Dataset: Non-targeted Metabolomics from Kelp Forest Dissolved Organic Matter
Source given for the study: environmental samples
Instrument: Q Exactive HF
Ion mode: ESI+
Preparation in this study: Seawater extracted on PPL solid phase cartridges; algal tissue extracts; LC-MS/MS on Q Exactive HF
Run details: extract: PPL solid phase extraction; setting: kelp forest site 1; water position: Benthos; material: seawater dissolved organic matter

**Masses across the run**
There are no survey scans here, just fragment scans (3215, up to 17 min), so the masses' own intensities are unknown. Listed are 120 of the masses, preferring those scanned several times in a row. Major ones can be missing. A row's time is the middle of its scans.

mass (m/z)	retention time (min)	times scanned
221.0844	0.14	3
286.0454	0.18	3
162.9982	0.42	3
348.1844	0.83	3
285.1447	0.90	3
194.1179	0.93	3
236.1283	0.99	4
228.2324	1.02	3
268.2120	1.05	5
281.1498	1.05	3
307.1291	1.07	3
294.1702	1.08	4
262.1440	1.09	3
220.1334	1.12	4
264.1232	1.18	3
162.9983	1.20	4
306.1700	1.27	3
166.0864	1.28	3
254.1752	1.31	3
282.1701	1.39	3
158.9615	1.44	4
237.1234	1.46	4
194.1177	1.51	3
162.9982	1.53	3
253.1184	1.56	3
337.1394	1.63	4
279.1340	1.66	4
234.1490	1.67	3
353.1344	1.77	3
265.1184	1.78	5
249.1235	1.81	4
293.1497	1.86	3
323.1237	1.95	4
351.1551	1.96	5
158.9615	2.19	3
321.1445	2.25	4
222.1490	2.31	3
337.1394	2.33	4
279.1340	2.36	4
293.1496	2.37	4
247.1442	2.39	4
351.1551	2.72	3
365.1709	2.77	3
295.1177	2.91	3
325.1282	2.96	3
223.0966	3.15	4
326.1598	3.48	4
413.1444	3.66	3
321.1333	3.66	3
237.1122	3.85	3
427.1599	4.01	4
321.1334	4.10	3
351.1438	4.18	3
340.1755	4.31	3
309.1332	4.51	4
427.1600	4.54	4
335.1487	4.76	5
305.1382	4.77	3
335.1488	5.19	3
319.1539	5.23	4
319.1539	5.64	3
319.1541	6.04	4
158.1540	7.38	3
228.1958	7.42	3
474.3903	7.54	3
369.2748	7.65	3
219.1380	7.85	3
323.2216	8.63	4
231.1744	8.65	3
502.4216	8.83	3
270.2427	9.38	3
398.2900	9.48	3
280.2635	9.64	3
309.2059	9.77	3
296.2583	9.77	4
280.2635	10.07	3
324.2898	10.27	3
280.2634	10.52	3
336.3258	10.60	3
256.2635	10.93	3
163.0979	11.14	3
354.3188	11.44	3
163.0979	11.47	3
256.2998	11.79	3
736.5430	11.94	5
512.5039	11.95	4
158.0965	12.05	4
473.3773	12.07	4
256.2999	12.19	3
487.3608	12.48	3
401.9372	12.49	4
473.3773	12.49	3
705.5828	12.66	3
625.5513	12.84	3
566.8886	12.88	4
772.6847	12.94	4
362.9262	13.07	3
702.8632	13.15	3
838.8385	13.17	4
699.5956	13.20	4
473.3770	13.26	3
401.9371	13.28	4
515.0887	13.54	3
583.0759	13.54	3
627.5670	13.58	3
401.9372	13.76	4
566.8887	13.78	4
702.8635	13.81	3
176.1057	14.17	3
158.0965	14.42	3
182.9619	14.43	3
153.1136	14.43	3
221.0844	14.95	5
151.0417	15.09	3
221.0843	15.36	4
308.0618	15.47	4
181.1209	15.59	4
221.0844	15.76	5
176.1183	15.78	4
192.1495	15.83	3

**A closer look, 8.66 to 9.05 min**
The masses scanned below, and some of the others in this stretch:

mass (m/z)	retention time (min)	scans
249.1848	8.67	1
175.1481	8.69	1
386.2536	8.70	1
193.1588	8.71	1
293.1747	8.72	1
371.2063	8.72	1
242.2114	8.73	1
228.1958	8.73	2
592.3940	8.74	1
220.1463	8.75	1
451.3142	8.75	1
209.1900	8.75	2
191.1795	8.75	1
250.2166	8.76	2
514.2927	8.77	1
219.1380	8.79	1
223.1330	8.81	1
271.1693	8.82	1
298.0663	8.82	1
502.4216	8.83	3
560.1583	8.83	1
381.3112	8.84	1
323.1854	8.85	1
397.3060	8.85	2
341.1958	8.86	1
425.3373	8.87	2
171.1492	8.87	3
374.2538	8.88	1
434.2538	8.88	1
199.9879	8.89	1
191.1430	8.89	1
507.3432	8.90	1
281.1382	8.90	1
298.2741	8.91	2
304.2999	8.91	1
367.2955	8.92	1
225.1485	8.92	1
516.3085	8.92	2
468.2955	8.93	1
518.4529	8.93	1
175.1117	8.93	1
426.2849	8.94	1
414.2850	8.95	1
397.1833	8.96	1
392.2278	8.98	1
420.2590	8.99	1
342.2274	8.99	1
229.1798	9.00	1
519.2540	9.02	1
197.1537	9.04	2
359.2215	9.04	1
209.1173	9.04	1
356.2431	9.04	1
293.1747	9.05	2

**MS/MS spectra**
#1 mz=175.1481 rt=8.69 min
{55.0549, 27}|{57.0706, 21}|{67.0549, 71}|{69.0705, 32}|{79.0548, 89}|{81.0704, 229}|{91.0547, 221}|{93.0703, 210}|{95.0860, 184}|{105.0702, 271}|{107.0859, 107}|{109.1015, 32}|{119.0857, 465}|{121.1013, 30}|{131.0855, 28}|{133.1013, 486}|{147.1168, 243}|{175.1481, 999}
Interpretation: Fragment formulas: 133.1013 C10H13+, 119.0857 C9H11+. The ion is C13H19+. May be an in-source fragment.

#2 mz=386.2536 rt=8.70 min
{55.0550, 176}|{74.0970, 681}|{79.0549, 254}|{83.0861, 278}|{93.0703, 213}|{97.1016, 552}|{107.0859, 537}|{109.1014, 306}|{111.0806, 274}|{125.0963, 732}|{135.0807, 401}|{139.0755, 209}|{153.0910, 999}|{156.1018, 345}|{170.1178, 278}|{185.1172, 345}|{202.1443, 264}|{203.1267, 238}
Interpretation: Peaks explained: 153.0910 C9H13O2+, 125.0963 C8H13O+, 97.1016 C7H13+, 74.0970 C4H12N+. The ion is C20H36NO6+.

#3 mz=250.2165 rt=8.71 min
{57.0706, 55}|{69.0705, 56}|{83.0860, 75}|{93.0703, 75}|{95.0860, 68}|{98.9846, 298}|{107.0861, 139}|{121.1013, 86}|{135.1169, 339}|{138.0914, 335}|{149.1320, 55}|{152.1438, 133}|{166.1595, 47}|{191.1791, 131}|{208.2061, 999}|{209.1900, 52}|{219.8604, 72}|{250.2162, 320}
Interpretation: Fragments: 208.2061 C14H26N+, 138.0914 C8H12NO+, 135.1169 C10H15+. The ion is C16H28NO+.

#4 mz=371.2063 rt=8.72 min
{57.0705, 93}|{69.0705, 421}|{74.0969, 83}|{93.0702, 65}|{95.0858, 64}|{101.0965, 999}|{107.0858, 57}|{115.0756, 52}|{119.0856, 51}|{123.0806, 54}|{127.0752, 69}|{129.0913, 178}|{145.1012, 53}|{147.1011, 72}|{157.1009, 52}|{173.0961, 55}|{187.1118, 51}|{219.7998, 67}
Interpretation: Peaks explained: 101.0965 C6H13O+, 69.0705 C5H9+. Ion formula probably C19H31O7+.

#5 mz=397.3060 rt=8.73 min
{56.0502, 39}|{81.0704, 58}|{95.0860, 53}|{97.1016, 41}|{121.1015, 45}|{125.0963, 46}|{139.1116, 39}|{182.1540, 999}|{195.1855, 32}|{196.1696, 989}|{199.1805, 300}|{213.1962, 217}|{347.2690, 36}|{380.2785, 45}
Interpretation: Assigned product ions: 196.1696 C12H22NO+, 182.1540 C11H20NO+. Likely formula C22H40N2O4 ([M+H]+, ion C22H41N2O4+).

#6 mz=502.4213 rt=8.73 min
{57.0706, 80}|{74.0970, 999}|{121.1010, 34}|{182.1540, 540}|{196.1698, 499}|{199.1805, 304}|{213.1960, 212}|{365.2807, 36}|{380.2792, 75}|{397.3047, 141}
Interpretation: Low-mass fragments fit 74.0970 C4H12N+. Ranked ion formulas (unconfirmed): C27H56N3O5+, score 0.11.

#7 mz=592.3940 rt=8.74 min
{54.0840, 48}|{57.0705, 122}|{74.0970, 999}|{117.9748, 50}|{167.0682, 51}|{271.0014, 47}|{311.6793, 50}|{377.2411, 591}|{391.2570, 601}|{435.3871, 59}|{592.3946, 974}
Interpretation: Low-mass fragments fit 74.0970 C4H12N+, 57.0705 C4H9+.

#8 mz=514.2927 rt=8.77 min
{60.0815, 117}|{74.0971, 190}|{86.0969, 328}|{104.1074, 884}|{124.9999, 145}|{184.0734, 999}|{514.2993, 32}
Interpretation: Assigned ions: 184.0734 C5H15NO4P+, 104.1074 C5H14NO+, 86.0969 C5H12N+. Fragments are those of a lysophosphatidylcholine. Mass fits LPC 18:5, C26H44NO7P, as [M+H]+. Double-bond position and branching are not determined.

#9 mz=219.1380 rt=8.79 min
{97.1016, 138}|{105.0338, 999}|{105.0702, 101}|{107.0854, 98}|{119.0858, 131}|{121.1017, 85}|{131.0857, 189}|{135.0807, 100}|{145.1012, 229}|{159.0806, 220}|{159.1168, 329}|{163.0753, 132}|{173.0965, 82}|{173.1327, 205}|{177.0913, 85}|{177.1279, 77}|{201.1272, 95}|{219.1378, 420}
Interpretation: Fragments: 159.1168 C12H15+, 105.0338 C7H5O+. The ion is C14H19O2+.

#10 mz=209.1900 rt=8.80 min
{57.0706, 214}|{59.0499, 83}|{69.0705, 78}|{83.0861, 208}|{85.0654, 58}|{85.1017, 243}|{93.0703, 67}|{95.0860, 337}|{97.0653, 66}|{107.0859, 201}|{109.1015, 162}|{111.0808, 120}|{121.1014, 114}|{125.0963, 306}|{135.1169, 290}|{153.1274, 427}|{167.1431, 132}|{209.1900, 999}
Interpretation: Assigned ions: 153.1274 C10H17O+, 135.1169 C10H15+, 125.0963 C8H13O+, 95.0860 C7H11+. The ion is C14H25O+.

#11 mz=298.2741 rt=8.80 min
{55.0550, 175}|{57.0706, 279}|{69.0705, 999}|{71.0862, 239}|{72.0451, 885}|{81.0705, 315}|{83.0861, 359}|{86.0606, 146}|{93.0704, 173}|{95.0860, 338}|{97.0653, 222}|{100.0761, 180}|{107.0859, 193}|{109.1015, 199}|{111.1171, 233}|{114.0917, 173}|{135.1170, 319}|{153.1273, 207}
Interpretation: Peaks explained: 83.0861 C6H11+, 69.0705 C5H9+. The ion is C18H36NO2+.

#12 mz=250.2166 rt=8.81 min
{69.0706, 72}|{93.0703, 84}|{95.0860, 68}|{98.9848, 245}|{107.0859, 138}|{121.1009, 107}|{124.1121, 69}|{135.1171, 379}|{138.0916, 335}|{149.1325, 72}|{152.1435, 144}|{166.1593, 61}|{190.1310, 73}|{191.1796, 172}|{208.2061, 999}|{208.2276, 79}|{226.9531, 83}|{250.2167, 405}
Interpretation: Peaks explained: 208.2061 C14H26N+, 135.1171 C10H15+. The ion is C16H28NO+.

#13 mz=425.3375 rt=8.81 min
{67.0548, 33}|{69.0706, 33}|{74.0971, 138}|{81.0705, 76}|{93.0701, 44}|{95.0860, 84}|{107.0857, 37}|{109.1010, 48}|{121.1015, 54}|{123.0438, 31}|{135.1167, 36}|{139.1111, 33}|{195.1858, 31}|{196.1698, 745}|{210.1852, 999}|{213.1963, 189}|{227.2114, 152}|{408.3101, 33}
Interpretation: Assigned ions: 213.1963 C12H25N2O+, 210.1852 C13H24NO+, 196.1698 C12H22NO+. Ion formula probably C24H45N2O4+.

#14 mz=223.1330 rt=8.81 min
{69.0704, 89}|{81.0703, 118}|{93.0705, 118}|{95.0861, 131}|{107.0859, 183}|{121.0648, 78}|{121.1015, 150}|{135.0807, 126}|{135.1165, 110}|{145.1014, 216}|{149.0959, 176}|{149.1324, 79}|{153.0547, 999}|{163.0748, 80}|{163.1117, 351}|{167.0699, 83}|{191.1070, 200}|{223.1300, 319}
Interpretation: Fragment formulas: 191.1070 C12H15O2+, 163.1117 C11H15O+, 153.0547 C8H9O3+, 149.0959 C10H13O+, 145.1014 C11H13+, 107.0859 C8H11+. The ion is C13H19O3+.

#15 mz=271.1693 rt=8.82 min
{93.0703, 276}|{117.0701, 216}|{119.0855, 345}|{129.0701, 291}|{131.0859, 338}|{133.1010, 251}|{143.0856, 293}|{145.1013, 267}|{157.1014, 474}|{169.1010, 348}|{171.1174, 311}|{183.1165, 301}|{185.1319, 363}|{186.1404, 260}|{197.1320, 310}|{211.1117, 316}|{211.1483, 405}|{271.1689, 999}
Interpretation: Fragments: 211.1483 C16H19+, 211.1117 C15H15O+, 169.1010 C13H13+, 157.1014 C12H13+, 131.0859 C10H11+, 119.0855 C9H11+. The ion is C18H23O2+.

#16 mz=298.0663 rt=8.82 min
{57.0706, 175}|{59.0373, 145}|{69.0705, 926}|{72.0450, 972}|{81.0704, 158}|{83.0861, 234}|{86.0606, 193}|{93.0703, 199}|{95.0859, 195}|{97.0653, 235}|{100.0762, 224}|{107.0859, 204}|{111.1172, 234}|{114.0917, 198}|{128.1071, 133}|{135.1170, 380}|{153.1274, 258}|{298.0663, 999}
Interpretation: Ranked ion formulas (unconfirmed): C14H17ClNO2S+, score 0.84. If right, neutral C14H16ClNO2S, [M+H]+. Assuming C14H17ClNO2S+: assigned ions: 135.1170 C10H15+, 111.1172 C8H15+, 97.0653 C6H9O+, 83.0861 C6H11+, 72.0450 C3H6NO+, 69.0705 C5H9+.

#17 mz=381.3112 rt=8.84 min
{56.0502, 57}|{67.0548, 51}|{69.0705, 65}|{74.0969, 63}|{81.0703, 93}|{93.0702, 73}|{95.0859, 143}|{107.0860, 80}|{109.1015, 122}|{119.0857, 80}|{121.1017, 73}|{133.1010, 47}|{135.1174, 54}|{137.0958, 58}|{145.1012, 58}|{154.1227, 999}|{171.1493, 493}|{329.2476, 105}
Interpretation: Assigned product ions: 171.1493 C9H19N2O+, 154.1227 C9H16NO+, 109.1015 C8H13+, 107.0860 C8H11+, 95.0859 C7H11+, 81.0703 C6H9+. Ion formula probably C22H41N2O3+.

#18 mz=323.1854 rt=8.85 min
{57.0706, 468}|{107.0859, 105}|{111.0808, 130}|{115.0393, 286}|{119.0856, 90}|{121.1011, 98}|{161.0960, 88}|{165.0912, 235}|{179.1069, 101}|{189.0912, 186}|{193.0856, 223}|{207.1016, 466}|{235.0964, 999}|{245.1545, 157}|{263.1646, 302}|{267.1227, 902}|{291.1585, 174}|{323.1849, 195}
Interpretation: Assigned ions: 267.1227 C14H19O5+, 263.1646 C16H23O3+, 235.0964 C13H15O4+, 207.1016 C12H15O3+, 115.0393 C5H7O3+, 57.0706 C4H9+. The ion is C18H27O5+.

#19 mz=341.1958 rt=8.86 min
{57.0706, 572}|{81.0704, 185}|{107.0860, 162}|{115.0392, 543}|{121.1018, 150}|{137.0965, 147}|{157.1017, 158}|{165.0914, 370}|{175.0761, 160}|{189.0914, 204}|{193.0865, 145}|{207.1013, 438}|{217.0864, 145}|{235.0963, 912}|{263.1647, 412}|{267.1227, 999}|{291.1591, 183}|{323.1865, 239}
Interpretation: Losses from the precursor: H2O to 323.1865. Assigned ions: 267.1227 C14H19O5+, 57.0706 C4H9+. Likely formula C18H28O6 ([M+H]+, ion C18H29O6+).

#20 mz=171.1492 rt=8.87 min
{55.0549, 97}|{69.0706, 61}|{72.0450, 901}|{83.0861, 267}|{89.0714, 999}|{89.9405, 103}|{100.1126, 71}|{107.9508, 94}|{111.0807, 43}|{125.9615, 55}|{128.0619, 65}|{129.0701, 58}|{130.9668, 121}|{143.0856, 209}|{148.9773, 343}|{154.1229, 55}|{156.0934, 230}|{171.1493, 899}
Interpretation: Fragment formulas: 89.0714 C3H9N2O+, 83.0861 C6H11+, 72.0450 C3H6NO+. Likely formula C9H18N2O ([M+H]+, ion C9H19N2O+).
Chance of each structure for C9H18N2O [M+H]+:
- 3-Cyclohexyl-1,1-dimethylurea, CN(C)C(=O)NC1CCCCC1, p=24%
- something else, p=76%

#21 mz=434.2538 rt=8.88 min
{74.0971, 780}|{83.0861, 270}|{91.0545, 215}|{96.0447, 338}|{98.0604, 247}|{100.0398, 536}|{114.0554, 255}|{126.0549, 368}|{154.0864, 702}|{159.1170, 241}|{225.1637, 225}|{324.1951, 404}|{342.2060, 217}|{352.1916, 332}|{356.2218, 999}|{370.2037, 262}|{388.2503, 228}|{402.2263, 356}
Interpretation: Losses from the precursor: CH2O2 to 388.2503. Fragment formulas: 352.1916 C22H26NO3+, 154.0864 C8H12NO2+, 126.0549 C6H8NO2+, 100.0398 C4H6NO2+, 96.0447 C5H6NO+, 74.0971 C4H12N+. The ion is C24H36NO6+.

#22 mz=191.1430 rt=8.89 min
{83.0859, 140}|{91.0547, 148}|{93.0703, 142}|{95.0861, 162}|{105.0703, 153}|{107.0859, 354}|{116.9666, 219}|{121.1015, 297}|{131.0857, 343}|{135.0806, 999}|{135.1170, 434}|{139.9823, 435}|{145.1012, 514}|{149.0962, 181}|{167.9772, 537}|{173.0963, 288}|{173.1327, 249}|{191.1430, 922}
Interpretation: Fragments: 145.1012 C11H13+, 135.1170 C10H15+, 135.0806 C9H11O+, 131.0857 C10H11+, 121.1015 C9H13+, 107.0859 C8H11+. The ion is C13H19O+.

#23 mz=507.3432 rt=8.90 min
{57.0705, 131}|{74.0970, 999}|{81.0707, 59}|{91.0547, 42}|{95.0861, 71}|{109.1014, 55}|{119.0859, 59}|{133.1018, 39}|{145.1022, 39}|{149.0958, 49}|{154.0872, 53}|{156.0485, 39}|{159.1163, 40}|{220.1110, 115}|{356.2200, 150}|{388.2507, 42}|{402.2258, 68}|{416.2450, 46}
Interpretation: Likely formula C28H43NO6 ([M+NH4]+, ion C28H47N2O6+).
Chance of each structure for C28H43NO6 [M+NH4]+:
- C=C1CCC2C(C)(COC(C)=O)C(OC(C)=O)CCC2(C)C1CC(NCCCC)C1=CCOC1=O, p=39%
- something else, p=61%

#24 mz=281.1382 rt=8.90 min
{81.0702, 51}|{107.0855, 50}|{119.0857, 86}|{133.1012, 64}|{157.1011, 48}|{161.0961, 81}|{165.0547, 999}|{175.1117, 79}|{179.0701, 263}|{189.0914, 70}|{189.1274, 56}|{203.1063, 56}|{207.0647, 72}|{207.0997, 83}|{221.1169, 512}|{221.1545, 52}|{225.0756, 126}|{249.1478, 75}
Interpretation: Fragment formulas: 221.1169 C13H17O3+, 165.0547 C9H9O3+. The ion is C15H21O5+.

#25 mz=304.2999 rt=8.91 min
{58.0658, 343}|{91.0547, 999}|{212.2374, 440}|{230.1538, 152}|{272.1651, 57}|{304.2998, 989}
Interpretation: The ion is C21H38N+. Class: Benzene and substituted derivatives.

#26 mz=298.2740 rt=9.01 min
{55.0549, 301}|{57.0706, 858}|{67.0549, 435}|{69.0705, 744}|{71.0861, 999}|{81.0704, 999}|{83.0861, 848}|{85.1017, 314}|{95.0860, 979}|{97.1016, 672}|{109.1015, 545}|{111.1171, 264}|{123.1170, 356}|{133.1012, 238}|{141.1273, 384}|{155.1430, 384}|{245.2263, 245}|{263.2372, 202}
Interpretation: Assigned product ions: 81.0704 C6H9+, 71.0861 C5H11+. The ion is C18H36NO2+.

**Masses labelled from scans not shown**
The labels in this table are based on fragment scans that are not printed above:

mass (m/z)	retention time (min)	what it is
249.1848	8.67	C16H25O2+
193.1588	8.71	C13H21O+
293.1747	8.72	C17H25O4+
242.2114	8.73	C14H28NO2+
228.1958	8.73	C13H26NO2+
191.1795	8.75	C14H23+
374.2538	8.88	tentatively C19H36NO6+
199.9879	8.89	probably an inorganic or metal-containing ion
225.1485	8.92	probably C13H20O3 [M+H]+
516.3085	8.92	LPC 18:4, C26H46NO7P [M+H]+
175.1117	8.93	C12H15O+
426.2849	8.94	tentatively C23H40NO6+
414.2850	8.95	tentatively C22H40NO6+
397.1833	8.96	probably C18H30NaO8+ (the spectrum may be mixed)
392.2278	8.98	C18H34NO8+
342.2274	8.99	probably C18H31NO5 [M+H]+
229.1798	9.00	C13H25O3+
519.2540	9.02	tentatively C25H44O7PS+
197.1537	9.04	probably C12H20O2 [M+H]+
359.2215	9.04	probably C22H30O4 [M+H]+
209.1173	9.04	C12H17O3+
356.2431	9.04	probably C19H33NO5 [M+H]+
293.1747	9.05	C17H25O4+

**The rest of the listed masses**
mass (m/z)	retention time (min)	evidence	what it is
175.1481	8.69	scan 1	C13H19+
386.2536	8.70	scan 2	C20H36NO6+
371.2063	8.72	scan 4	tentatively C19H31O7+
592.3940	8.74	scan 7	unlabelled
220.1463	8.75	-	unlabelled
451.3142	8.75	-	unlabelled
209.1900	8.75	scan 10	C14H25O+
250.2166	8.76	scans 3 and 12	C16H28NO+
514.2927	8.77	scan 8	LPC 18:5, C26H44NO7P [M+H]+
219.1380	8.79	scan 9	C14H19O2+
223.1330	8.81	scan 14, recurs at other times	C13H19O3+ (perhaps background, or a peak's tail)
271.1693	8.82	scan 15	C18H23O2+
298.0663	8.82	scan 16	unlabelled
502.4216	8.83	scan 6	unlabelled
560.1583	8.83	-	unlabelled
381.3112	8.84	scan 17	tentatively C22H41N2O3+
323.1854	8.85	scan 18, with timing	probably [M+H-H2O]+ of the molecule that gives 341.1958 (C18H28O6)
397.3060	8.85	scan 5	probably C22H40N2O4 [M+H]+
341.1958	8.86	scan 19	probably C18H28O6 [M+H]+
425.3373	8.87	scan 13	tentatively C24H45N2O4+
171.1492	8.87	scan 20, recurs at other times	probably C9H18N2O [M+H]+ (perhaps background, or a peak's tail)
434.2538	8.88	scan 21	C24H36NO6+
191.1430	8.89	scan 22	C13H19O+
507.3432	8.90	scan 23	probably C28H43NO6 [M+NH4]+
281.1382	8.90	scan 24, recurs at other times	C15H21O5+ (perhaps background, or a peak's tail)
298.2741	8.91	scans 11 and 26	C18H36NO2+
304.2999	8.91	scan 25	C21H38N+
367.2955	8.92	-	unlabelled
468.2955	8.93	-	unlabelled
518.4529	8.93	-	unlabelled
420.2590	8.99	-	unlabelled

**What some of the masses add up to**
- At 8.86 min, 2 masses probably come from one molecule, C18H28O6: 341.1958 [M+H]+ and 323.1854 [M+H-H2O]+.